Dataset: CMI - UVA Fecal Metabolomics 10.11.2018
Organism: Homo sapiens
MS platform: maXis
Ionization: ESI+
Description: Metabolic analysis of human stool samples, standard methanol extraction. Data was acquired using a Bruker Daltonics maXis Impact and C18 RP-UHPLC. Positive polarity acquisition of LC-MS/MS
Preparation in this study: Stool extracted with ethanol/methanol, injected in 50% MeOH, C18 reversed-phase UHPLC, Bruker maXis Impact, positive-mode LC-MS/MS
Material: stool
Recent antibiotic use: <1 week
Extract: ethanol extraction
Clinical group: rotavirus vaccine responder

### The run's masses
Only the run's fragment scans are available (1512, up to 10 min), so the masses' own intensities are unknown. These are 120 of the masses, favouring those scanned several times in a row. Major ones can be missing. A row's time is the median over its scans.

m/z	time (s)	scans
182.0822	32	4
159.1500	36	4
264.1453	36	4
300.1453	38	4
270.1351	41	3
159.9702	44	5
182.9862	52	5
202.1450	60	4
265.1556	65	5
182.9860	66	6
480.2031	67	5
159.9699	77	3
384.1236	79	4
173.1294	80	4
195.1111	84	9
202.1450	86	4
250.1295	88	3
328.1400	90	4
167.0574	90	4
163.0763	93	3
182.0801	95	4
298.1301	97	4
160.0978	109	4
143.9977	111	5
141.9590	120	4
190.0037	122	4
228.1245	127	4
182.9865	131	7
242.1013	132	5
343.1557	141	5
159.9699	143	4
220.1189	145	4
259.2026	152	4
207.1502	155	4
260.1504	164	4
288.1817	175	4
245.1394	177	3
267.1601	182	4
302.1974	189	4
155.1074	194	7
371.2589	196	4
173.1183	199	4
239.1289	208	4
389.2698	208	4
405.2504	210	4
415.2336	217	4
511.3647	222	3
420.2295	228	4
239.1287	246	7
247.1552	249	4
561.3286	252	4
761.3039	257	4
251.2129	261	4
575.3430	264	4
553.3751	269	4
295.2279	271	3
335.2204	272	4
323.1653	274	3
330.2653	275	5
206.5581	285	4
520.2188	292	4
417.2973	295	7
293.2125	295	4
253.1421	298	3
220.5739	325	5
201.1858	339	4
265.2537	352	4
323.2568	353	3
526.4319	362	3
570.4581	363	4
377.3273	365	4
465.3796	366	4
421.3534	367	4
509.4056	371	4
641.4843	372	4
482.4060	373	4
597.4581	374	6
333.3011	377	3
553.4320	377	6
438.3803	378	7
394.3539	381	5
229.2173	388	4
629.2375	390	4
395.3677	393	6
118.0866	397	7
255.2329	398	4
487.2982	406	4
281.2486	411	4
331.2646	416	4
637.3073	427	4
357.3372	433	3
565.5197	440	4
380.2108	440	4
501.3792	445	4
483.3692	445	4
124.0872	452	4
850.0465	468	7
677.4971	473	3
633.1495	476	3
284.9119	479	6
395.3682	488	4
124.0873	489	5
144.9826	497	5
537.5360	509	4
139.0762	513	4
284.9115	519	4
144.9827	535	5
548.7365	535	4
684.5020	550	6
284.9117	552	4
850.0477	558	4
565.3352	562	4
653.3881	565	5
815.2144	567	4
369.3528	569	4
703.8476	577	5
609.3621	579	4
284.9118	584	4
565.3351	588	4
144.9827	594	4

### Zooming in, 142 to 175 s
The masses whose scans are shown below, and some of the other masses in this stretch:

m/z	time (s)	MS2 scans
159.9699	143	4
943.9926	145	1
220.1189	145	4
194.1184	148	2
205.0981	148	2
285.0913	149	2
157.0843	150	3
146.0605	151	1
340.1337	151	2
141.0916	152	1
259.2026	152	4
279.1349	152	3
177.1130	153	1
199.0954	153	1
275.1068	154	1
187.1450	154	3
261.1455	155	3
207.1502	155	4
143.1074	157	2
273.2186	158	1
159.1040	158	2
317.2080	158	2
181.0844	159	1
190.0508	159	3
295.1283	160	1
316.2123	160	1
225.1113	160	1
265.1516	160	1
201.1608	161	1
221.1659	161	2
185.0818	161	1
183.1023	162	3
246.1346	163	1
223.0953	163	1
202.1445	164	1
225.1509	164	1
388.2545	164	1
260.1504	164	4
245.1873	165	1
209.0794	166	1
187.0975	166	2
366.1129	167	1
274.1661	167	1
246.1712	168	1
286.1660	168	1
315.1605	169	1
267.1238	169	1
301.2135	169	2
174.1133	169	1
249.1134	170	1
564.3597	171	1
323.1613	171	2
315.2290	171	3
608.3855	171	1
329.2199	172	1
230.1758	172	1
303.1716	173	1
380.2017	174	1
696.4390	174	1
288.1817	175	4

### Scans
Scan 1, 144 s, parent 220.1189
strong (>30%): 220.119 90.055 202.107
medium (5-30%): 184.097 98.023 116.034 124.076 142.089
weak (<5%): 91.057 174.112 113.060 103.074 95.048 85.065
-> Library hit: pantothenic acid; C9H17NO5; [M+H]+; CC(C)(CO)C(O)C(=O)NCCC(=O)O. Regioisomers cannot be ruled out by MS2. (Organooxygen compounds).
Fragment ions:
- m/z 85.065 C5H9O+
- m/z 90.055 C3H8NO2+
- m/z 98.023 C4H4NO2+
- m/z 113.060 C6H9O2+
- m/z 116.034 C4H6NO3+ (*C(=O)NCCC(=O)O)
- m/z 124.076 C7H10NO+
- m/z 184.097 C9H14NO3+
- m/z 202.107 C9H16NO4+
- m/z 220.119 C9H18NO5+ (precursor)

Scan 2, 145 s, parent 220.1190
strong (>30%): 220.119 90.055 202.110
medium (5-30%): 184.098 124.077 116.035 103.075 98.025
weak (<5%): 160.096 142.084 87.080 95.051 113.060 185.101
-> [M+H]+, C9H17NO5, CC(C)(CO)C(O)C(=O)NCCC(=O)O, pantothenic acid [level 2] A positional isomer or stereoisomer could give the same spectrum.
Fragment ions:
- m/z 87.080 C5H11O+
- m/z 90.055 C3H8NO2+
- m/z 103.075 C5H11O2+ (*C(O)C(C)(C)CO)
- m/z 113.060 C6H9O2+
- m/z 116.035 C4H6NO3+ (*C(=O)NCCC(=O)O)
- m/z 124.077 C7H10NO+
- m/z 184.098 C9H14NO3+
- m/z 220.119 C9H18NO5+ (precursor)

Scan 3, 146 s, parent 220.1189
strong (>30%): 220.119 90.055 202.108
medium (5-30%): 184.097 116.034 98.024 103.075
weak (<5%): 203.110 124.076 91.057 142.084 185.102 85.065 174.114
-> [M+H]+ of pantothenic acid (C9H17NO5); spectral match. CC(C)(CO)C(O)C(=O)NCCC(=O)O.
Fragment ions:
- m/z 85.065 C5H9O+
- m/z 90.055 C3H8NO2+
- m/z 98.024 C4H4NO2+
- m/z 103.075 C5H11O2+ (*C(O)C(C)(C)CO)
- m/z 116.034 C4H6NO3+ (*C(=O)NCCC(=O)O)
- m/z 124.076 C7H10NO+
- m/z 184.097 C9H14NO3+
- m/z 202.108 C9H16NO4+
- m/z 220.119 C9H18NO5+ (precursor)

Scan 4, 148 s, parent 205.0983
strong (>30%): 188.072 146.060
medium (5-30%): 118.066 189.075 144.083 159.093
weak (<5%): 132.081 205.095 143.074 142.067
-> [M+H]+, C11H12N2O2, NC(Cc1c[nH]c2ccccc12)C(=O)O, Tryptophan [level 2] Alternative with the same formula: O=C(O)CNCc1c[nH]c2ccccc12. Belongs to Organoheterocyclic compounds / Indoles and derivatives.
Fragment ions:
- m/z 118.066 C8H8N+
- m/z 132.081 C9H10N+
- m/z 146.060 C9H8NO+
- m/z 159.093 C10H11N2+

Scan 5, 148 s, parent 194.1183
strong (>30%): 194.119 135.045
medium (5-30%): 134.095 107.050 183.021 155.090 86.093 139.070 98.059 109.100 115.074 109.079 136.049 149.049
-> Ion formula C11H16NO2+; adduct and structure open.
Fragment ions:
- m/z 98.059 C5H8NO+
- m/z 107.050 C7H7O+
- m/z 135.045 C8H7O2+
- m/z 194.119 C11H16NO2+ (precursor)

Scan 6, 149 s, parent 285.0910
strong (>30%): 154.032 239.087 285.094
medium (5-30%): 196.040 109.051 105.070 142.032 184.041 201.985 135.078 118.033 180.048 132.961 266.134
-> Fragments with one fitting formula: 105.070 C8H9+.

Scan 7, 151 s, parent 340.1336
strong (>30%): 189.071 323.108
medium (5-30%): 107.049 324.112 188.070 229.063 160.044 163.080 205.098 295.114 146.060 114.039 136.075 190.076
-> [M+H]+ of C15H21N3O4S; best candidate, uncertain: CC1(C)SC(CNC(=O)C(N)c2ccc(O)cc2)NC1C(=O)O. Likely class: Carboxylic acids and derivatives.
Possible structures for C15H21N3O4S [M+H]+ (probability):
- CC1(C)SC(CNC(=O)C(N)c2ccc(O)cc2)NC1C(=O)O, p=69%
- other, p=31%
Fragment ions:
- m/z 107.049 C7H7O+
- m/z 146.060 C9H8NO+
- m/z 160.044 C6H10NO2S+
- m/z 163.080 C7H15O2S+
- m/z 188.070 C11H10NO2+
- m/z 189.071 C7H13N2O2S+
- m/z 205.098 C11H13N2O2+
- m/z 323.108 C15H19N2O4S+

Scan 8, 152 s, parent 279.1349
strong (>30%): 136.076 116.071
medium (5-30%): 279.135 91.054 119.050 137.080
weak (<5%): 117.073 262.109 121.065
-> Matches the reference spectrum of tyrosyl-proline. Formula C14H18N2O4, ion [M+H]+, structure NC(Cc1ccc(O)cc1)C(=O)N1CCCC1C(=O)O.
Fragment ions:
- m/z 91.054 C7H7+ benzyl/tropylium
- m/z 116.071 C5H10NO2+ (*N1CCCC1C(=O)O)
- m/z 119.050 C8H7O+
- m/z 121.065 C8H9O+
- m/z 136.076 C8H10NO+ tyrosine immonium
- m/z 262.109 C14H16NO4+
- m/z 279.135 C14H19N2O4+ (precursor)

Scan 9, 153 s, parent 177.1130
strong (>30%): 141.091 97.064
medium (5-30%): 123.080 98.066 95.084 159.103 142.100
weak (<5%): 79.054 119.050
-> C8H17O4+; most likely C8H16O4 as [M+H]+. No structure assigned.
Possible structures for C8H16O4 [M+H]+ (probability):
- CC(O)C1(O)CCC(O)OC1C (in silico), p=8%
- 2,3-Dihydropyrenophorolic acid, CC(O)CCC(O)CCC(=O)O, p=4%
- other, p=88%
Fragment ions:
- m/z 97.064 C6H9O+
- m/z 123.080 C8H11O+
- m/z 141.091 C8H13O2+
- m/z 159.103 C8H15O3+

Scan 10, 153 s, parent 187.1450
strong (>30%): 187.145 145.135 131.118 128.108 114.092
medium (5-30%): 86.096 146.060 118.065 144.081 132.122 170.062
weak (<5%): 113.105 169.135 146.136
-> C9H19N2O2+; most likely C9H18N2O2 as [M+H]+. No structure assigned. Likely class: Carboxylic acids and derivatives.
Possible structures for C9H18N2O2 [M+H]+ (probability):
- N-(4-acetamidobutyl)propanamide, CCC(=O)NCCCCNC(C)=O (in silico), p=20%
- other, p=80%
Fragment ions:
- m/z 86.096 C5H12N+
- m/z 114.092 C6H12NO+
- m/z 128.108 C7H14NO+
- m/z 131.118 C6H15N2O+
- m/z 145.135 C7H17N2O+
- m/z 187.145 C9H19N2O2+ (precursor)

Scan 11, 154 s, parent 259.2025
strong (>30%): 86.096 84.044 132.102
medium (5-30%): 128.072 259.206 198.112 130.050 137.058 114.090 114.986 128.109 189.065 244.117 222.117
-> C13H27N2O3+; most likely C13H26N2O3 as [M+H]+. No structure assigned.
Fragment ions:
- m/z 84.044 C4H6NO+
- m/z 86.096 C5H12N+
- m/z 128.072 C6H10NO2+
- m/z 130.050 C5H8NO3+
- m/z 132.102 C6H14NO2+

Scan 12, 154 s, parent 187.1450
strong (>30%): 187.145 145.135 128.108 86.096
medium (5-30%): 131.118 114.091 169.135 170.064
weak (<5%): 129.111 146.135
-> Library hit: N-(5-acetamidopentyl)acetamide; C9H18N2O2; [M+H]+; CC(=O)NCCCCCNC(C)=O. Regioisomers cannot be ruled out by MS2. Class: Organic acids and derivatives > Carboxylic acids and derivatives.
Fragment ions:
- m/z 86.096 C5H12N+
- m/z 114.091 C6H12NO+ (*CCCCNC(C)=O)
- m/z 128.108 C7H14NO+ (*CCCCCNC(C)=O)
- m/z 131.118 C6H15N2O+
- m/z 145.135 C7H17N2O+
- m/z 169.135 C9H17N2O+
- m/z 187.145 C9H19N2O2+ (precursor)

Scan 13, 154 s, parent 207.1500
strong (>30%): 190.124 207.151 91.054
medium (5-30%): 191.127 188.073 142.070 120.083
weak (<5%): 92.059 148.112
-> C12H19N2O+; most likely C12H18N2O as [M+H]+. No structure assigned. A better scan would help confirm this.
Fragment ions:
- m/z 91.054 C7H7+
- m/z 190.124 C12H16NO+
- m/z 207.151 C12H19N2O+ (precursor)

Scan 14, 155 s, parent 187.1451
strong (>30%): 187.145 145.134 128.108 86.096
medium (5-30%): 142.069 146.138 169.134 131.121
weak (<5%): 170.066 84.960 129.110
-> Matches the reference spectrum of N-(5-acetamidopentyl)acetamide. Formula C9H18N2O2, ion [M+H]+, structure CC(=O)NCCCCCNC(C)=O.
Fragment ions:
- m/z 86.096 C5H12N+
- m/z 128.108 C7H14NO+ (*CCCCCNC(C)=O)
- m/z 145.134 C7H17N2O+
- m/z 169.134 C9H17N2O+
- m/z 187.145 C9H19N2O2+ (precursor)

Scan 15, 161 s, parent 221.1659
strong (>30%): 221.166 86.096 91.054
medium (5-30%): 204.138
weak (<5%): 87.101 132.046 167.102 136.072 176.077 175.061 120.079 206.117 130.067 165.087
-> C13H21N2O+; most likely C13H20N2O as [M+H]+. No structure assigned. Likely class: Benzene and substituted derivatives. A better scan would help confirm this.
Possible structures for C13H20N2O [M+H]+ (probability):
- N-(5-aminopentyl)-2-phenylacetamide, NCCCCCNC(=O)Cc1ccccc1 (in silico), p=21%
- other, p=79%
Fragment ions:
- m/z 86.096 C5H12N+
- m/z 91.054 C7H7+
- m/z 204.138 C13H18NO+
- m/z 221.166 C13H21N2O+ (precursor)

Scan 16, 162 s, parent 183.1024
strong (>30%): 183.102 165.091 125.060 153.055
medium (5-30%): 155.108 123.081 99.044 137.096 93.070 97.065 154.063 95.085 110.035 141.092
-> C10H15O3+; most likely C10H14O3 as [M+H]+. No structure assigned.
Fragment ions:
- m/z 93.070 C7H9+
- m/z 95.085 C7H11+
- m/z 97.065 C6H9O+
- m/z 99.044 C5H7O2+
- m/z 123.081 C8H11O+
- m/z 125.060 C7H9O2+
- m/z 137.096 C9H13O+
- m/z 141.092 C8H13O2+
- m/z 153.055 C8H9O3+
- m/z 154.063 C8H10O3+•
- m/z 155.108 C9H15O2+
- m/z 165.091 C10H13O2+
- m/z 183.102 C10H15O3+ (precursor)

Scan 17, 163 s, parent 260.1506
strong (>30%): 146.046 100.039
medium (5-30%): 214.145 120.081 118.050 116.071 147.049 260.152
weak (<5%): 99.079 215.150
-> C12H22NO5+; most likely C12H21NO5 as [M+H]+. No structure assigned.
Possible structures for C12H21NO5 [M+H]+ (probability):
- CCCCCC(=O)CC(NC(C)C(=O)O)C(=O)O (in silico), p=20%
- other, p=80%
Fragment ions:
- m/z 100.039 C4H6NO2+
- m/z 116.071 C5H10NO2+
- m/z 118.050 C4H8NO3+
- m/z 120.081 C8H10N+
- m/z 146.046 C5H8NO4+
- m/z 214.145 C11H20NO3+
- m/z 260.152 C12H22NO5+ (precursor)

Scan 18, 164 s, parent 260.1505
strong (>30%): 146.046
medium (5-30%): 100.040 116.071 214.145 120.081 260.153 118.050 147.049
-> C12H22NO5+; most likely C12H21NO5 as [M+H]+. No structure assigned. Likely class: Carboxylic acids and derivatives.
Possible structures for C12H21NO5 [M+H]+ (probability):
- CCCCCC(=O)CC(NC(C)C(=O)O)C(=O)O (in silico), p=20%
- other, p=80%
Fragment ions:
- m/z 100.040 C4H6NO2+
- m/z 116.071 C5H10NO2+
- m/z 118.050 C4H8NO3+
- m/z 120.081 C8H10N+
- m/z 146.046 C5H8NO4+
- m/z 260.153 C12H22NO5+ (precursor)

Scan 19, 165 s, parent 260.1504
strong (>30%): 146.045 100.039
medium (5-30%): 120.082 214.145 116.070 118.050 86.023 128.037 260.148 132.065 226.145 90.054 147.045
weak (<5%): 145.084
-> C12H22NO5+; most likely C12H21NO5 as [M+H]+. No structure assigned. A better scan would help confirm this.
Fragment ions:
- m/z 86.023 C3H4NO2+
- m/z 100.039 C4H6NO2+
- m/z 116.070 C5H10NO2+
- m/z 118.050 C4H8NO3+
- m/z 132.065 C5H10NO3+
- m/z 146.045 C5H8NO4+
- m/z 147.045 C9H7O2+
- m/z 214.145 C11H20NO3+
- m/z 260.148 C12H22NO5+ (precursor)

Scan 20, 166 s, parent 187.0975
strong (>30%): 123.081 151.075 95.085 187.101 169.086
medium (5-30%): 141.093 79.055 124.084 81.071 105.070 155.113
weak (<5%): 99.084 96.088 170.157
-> C9H15O4+; most likely C9H14O4 as [M+H]+. No structure assigned.
Fragment ions:
- m/z 79.055 C6H7+
- m/z 81.071 C6H9+
- m/z 95.085 C7H11+
- m/z 105.070 C8H9+
- m/z 123.081 C8H11O+
- m/z 151.075 C9H11O2+
- m/z 169.086 C9H13O3+

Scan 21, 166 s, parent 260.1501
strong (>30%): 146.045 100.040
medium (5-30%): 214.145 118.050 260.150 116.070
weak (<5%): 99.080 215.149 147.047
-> C12H22NO5+; most likely C12H21NO5 as [M+H]+. No structure assigned. Likely class: Carboxylic acids and derivatives.
Possible structures for C12H21NO5 [M+H]+ (probability):
- CCCCCC(=O)CC(NC(C)C(=O)O)C(=O)O (in silico), p=20%
- other, p=80%
Fragment ions:
- m/z 99.080 C6H11O+
- m/z 100.040 C4H6NO2+
- m/z 116.070 C5H10NO2+
- m/z 118.050 C4H8NO3+
- m/z 146.045 C5H8NO4+
- m/z 214.145 C11H20NO3+
- m/z 260.150 C12H22NO5+ (precursor)

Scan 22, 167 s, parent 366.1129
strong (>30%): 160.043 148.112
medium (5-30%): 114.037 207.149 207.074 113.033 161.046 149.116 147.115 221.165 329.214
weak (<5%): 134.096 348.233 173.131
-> C16H20N3O5S+; most likely C16H19N3O5S as [M+H]+. No structure assigned.
Possible structures for C16H19N3O5S [M+H]+ (probability):
- Amoxicillin, CC1(C)SC2C(NC(=O)C(N)c3ccc(O)cc3)C(=O)N2C1C(=O)O, p=10%
- amoxicillin diketopiperazine, CC1(C)SC(C2NC(=O)C(c3ccc(O)cc3)NC2=O)NC1C(=O)O, p=3%
- other, p=87%
Fragment ions:
- m/z 114.037 C5H8NS+
- m/z 134.096 C9H12N+
- m/z 148.112 C10H14N+
- m/z 160.043 C6H10NO2S+

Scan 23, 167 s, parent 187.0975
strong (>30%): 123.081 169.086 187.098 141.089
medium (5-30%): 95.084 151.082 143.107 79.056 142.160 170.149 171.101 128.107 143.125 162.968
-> Mass differences fit H2O to 169.086, CO2 to 143.107, CH2O2 + H2O to 123.081. Fragments with one fitting formula: 123.081 C8H11O+.

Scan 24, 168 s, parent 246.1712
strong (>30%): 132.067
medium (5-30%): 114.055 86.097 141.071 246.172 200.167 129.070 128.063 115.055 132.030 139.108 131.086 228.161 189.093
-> Ion formula C12H24NO4+; adduct and structure open.
Fragment ions:
- m/z 86.097 C5H12N+
- m/z 114.055 C5H8NO2+
- m/z 115.055 C9H7+
- m/z 128.063 C10H8+•
- m/z 129.070 C10H9+
- m/z 131.086 C10H11+
- m/z 132.030 C4H6NO4+
- m/z 132.067 C5H10NO3+
- m/z 246.172 C12H24NO4+ (precursor)

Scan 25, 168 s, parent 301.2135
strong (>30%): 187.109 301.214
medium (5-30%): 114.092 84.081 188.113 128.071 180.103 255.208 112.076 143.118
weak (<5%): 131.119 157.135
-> Ion formula C15H29N2O4+; adduct and structure open. Likely class: Carboxylic acids and derivatives.
Fragment ions:
- m/z 84.081 C5H10N+
- m/z 112.076 C6H10NO+
- m/z 114.092 C6H12NO+
- m/z 128.071 C6H10NO2+
- m/z 143.118 C7H15N2O+
- m/z 187.109 C8H15N2O3+
- m/z 255.208 C14H27N2O2+
- m/z 301.214 C15H29N2O4+ (precursor)

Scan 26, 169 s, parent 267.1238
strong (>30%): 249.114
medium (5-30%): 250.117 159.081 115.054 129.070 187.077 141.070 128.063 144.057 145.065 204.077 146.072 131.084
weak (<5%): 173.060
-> C14H19O5+; most likely C14H18O5 as [M+H]+. No structure assigned.
Fragment ions:
- m/z 115.054 C9H7+
- m/z 129.070 C10H9+
- m/z 141.070 C11H9+
- m/z 145.065 C10H9O+
- m/z 159.081 C11H11O+
- m/z 173.060 C11H9O2+
- m/z 249.114 C14H17O4+

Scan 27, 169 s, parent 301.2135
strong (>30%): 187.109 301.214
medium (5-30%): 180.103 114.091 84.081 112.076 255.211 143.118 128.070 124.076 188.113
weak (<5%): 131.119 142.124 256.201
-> Ion formula C15H29N2O4+; adduct and structure open. Likely class: Carboxylic acids and derivatives.
Fragment ions:
- m/z 84.081 C5H10N+
- m/z 112.076 C6H10NO+
- m/z 114.091 C6H12NO+
- m/z 124.076 C7H10NO+
- m/z 128.070 C6H10NO2+
- m/z 131.119 C6H15N2O+
- m/z 143.118 C7H15N2O+
- m/z 187.109 C8H15N2O3+
- m/z 301.214 C15H29N2O4+ (precursor)

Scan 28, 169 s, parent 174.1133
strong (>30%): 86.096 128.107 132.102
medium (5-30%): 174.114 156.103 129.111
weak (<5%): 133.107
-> [M+H]+, C8H15NO3, CC(=O)NC(CC(C)C)C(=O)O, N-acetyl-l-leucine [level 2] The spectrum does not separate it from N-Acetyl-D-allo-isoleucine (CCC(C)C(NC(C)=O)C(=O)O). Class: Organic acids and derivatives / Carboxylic acids and derivatives.
Fragment ions:
- m/z 86.096 C5H12N+
- m/z 128.107 C7H14NO+
- m/z 132.102 C6H14NO2+
- m/z 156.103 C8H14NO2+
- m/z 174.114 C8H16NO3+ (precursor)

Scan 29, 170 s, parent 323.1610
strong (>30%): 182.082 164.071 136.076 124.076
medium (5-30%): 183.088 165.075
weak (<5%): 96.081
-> Tentative composition C16H23N2O5+.
Fragment ions:
- m/z 96.081 C6H10N+
- m/z 124.076 C7H10NO+
- m/z 136.076 C8H10NO+
- m/z 164.071 C9H10NO2+
- m/z 182.082 C9H12NO3+

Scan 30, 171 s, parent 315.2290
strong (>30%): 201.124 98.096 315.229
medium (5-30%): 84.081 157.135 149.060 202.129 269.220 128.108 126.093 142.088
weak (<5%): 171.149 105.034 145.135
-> Tentative composition C16H31N2O4+.
Fragment ions:
- m/z 84.081 C5H10N+
- m/z 98.096 C6H12N+
- m/z 105.034 C7H5O+
- m/z 126.093 C7H12NO+
- m/z 128.108 C7H14NO+
- m/z 149.060 C9H9O2+
- m/z 157.135 C8H17N2O+
- m/z 171.149 C9H19N2O+
- m/z 201.124 C9H17N2O3+
- m/z 315.229 C16H31N2O4+ (precursor)

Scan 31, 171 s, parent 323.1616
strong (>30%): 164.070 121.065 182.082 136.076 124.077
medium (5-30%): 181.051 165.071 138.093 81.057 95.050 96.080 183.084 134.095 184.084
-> Tentative composition C16H23N2O5+.
Fragment ions:
- m/z 95.050 C6H7O+
- m/z 96.080 C6H10N+
- m/z 121.065 C8H9O+
- m/z 124.077 C7H10NO+
- m/z 136.076 C8H10NO+
- m/z 138.093 C8H12NO+
- m/z 164.070 C9H10NO2+
- m/z 181.051 C9H9O4+
- m/z 182.082 C9H12NO3+

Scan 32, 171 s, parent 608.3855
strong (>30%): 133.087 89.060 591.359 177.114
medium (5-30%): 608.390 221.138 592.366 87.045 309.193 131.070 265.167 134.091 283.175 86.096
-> Ion formula C26H58NO14+; adduct and structure open.
Fragment ions:
- m/z 87.045 C4H7O2+
- m/z 89.060 C4H9O2+
- m/z 131.070 C6H11O3+
- m/z 133.087 C6H13O3+
- m/z 221.138 C10H21O5+
- m/z 283.175 C12H27O7+
- m/z 309.193 C14H29O7+
- m/z 591.359 C26H55O14+
- m/z 608.390 C26H58NO14+ (precursor)

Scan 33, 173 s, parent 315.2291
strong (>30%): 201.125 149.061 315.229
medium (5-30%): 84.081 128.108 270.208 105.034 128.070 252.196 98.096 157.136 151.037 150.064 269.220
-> Tentative composition C16H31N2O4+.
Fragment ions:
- m/z 84.081 C5H10N+
- m/z 98.096 C6H12N+
- m/z 105.034 C7H5O+
- m/z 128.070 C6H10NO2+
- m/z 128.108 C7H14NO+
- m/z 149.061 C9H9O2+
- m/z 201.125 C9H17N2O3+
- m/z 252.196 C15H26NO2+
- m/z 270.208 C15H28NO3+
- m/z 315.229 C16H31N2O4+ (precursor)

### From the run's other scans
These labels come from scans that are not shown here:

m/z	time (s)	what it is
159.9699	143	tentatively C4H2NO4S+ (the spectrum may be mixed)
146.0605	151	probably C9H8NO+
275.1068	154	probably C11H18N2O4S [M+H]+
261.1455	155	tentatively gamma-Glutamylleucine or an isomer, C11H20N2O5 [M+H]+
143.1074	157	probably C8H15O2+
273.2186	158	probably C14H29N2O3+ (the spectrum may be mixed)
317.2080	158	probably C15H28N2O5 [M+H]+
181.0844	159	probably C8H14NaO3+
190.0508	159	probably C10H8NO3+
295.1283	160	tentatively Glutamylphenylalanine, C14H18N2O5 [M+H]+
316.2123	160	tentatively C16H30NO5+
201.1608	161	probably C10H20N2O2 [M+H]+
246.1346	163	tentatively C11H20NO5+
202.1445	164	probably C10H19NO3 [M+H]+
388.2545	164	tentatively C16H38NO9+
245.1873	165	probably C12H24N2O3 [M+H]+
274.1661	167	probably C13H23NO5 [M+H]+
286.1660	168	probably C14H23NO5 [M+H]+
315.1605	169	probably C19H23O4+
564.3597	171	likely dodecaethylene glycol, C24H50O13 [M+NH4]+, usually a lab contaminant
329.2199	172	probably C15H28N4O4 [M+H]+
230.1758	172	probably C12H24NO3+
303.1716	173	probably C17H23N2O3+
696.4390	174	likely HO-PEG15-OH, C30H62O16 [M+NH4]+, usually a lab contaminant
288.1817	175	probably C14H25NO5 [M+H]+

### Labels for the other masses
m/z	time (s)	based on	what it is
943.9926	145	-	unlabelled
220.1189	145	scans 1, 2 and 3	putatively pantothenic acid, C9H17NO5 [M+H]+
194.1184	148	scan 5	C11H16NO2+
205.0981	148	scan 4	putatively Tryptophan or an isomer, C11H12N2O2 [M+H]+
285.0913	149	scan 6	unlabelled
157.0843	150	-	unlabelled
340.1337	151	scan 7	tentatively CC1(C)SC(CNC(=O)C(N)c2ccc(O)cc2)NC1C(=O)O, C15H21N3O4S [M+H]+
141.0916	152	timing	probably [M+H-2H2O]+ of the molecule that gives 177.1130 (C8H16O4)
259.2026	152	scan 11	probably C13H26N2O3 [M+H]+
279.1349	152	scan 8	putatively tyrosyl-proline, C14H18N2O4 [M+H]+
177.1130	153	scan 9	probably C8H16O4 [M+H]+
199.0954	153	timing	probably [M+Na]+ of the molecule that gives 177.1130 (C8H16O4)
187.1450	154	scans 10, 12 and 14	putatively N-(5-acetamidopentyl)acetamide, C9H18N2O2 [M+H]+
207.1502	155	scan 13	probably C12H18N2O [M+H]+
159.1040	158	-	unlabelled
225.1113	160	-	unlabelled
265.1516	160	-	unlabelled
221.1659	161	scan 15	probably C13H20N2O [M+H]+
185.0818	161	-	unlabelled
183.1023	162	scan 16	probably C10H14O3 [M+H]+
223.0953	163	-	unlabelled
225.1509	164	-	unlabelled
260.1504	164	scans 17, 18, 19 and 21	probably C12H21NO5 [M+H]+
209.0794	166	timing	probably [M+Na]+ of the molecule that gives 187.0975 (C9H14O4)
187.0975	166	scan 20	probably C9H14O4 [M+H]+
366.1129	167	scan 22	probably C16H19N3O5S [M+H]+
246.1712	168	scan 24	C12H24NO4+
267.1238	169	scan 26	probably C14H18O5 [M+H]+
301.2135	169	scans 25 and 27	C15H29N2O4+
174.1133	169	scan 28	putatively N-acetyl-l-leucine or an isomer, C8H15NO3 [M+H]+
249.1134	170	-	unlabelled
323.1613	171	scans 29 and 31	tentatively C16H23N2O5+
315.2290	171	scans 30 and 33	tentatively C16H31N2O4+
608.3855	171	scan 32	C26H58NO14+
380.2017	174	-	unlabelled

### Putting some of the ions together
- At 153 s, 3 masses probably come from one molecule, C8H16O4: 177.1130 [M+H]+, 199.0954 [M+Na]+ and 141.0916 [M+H-2H2O]+.
- At 166 s, 2 masses probably come from one molecule, C9H14O4: 187.0975 [M+H]+ and 209.0794 [M+Na]+.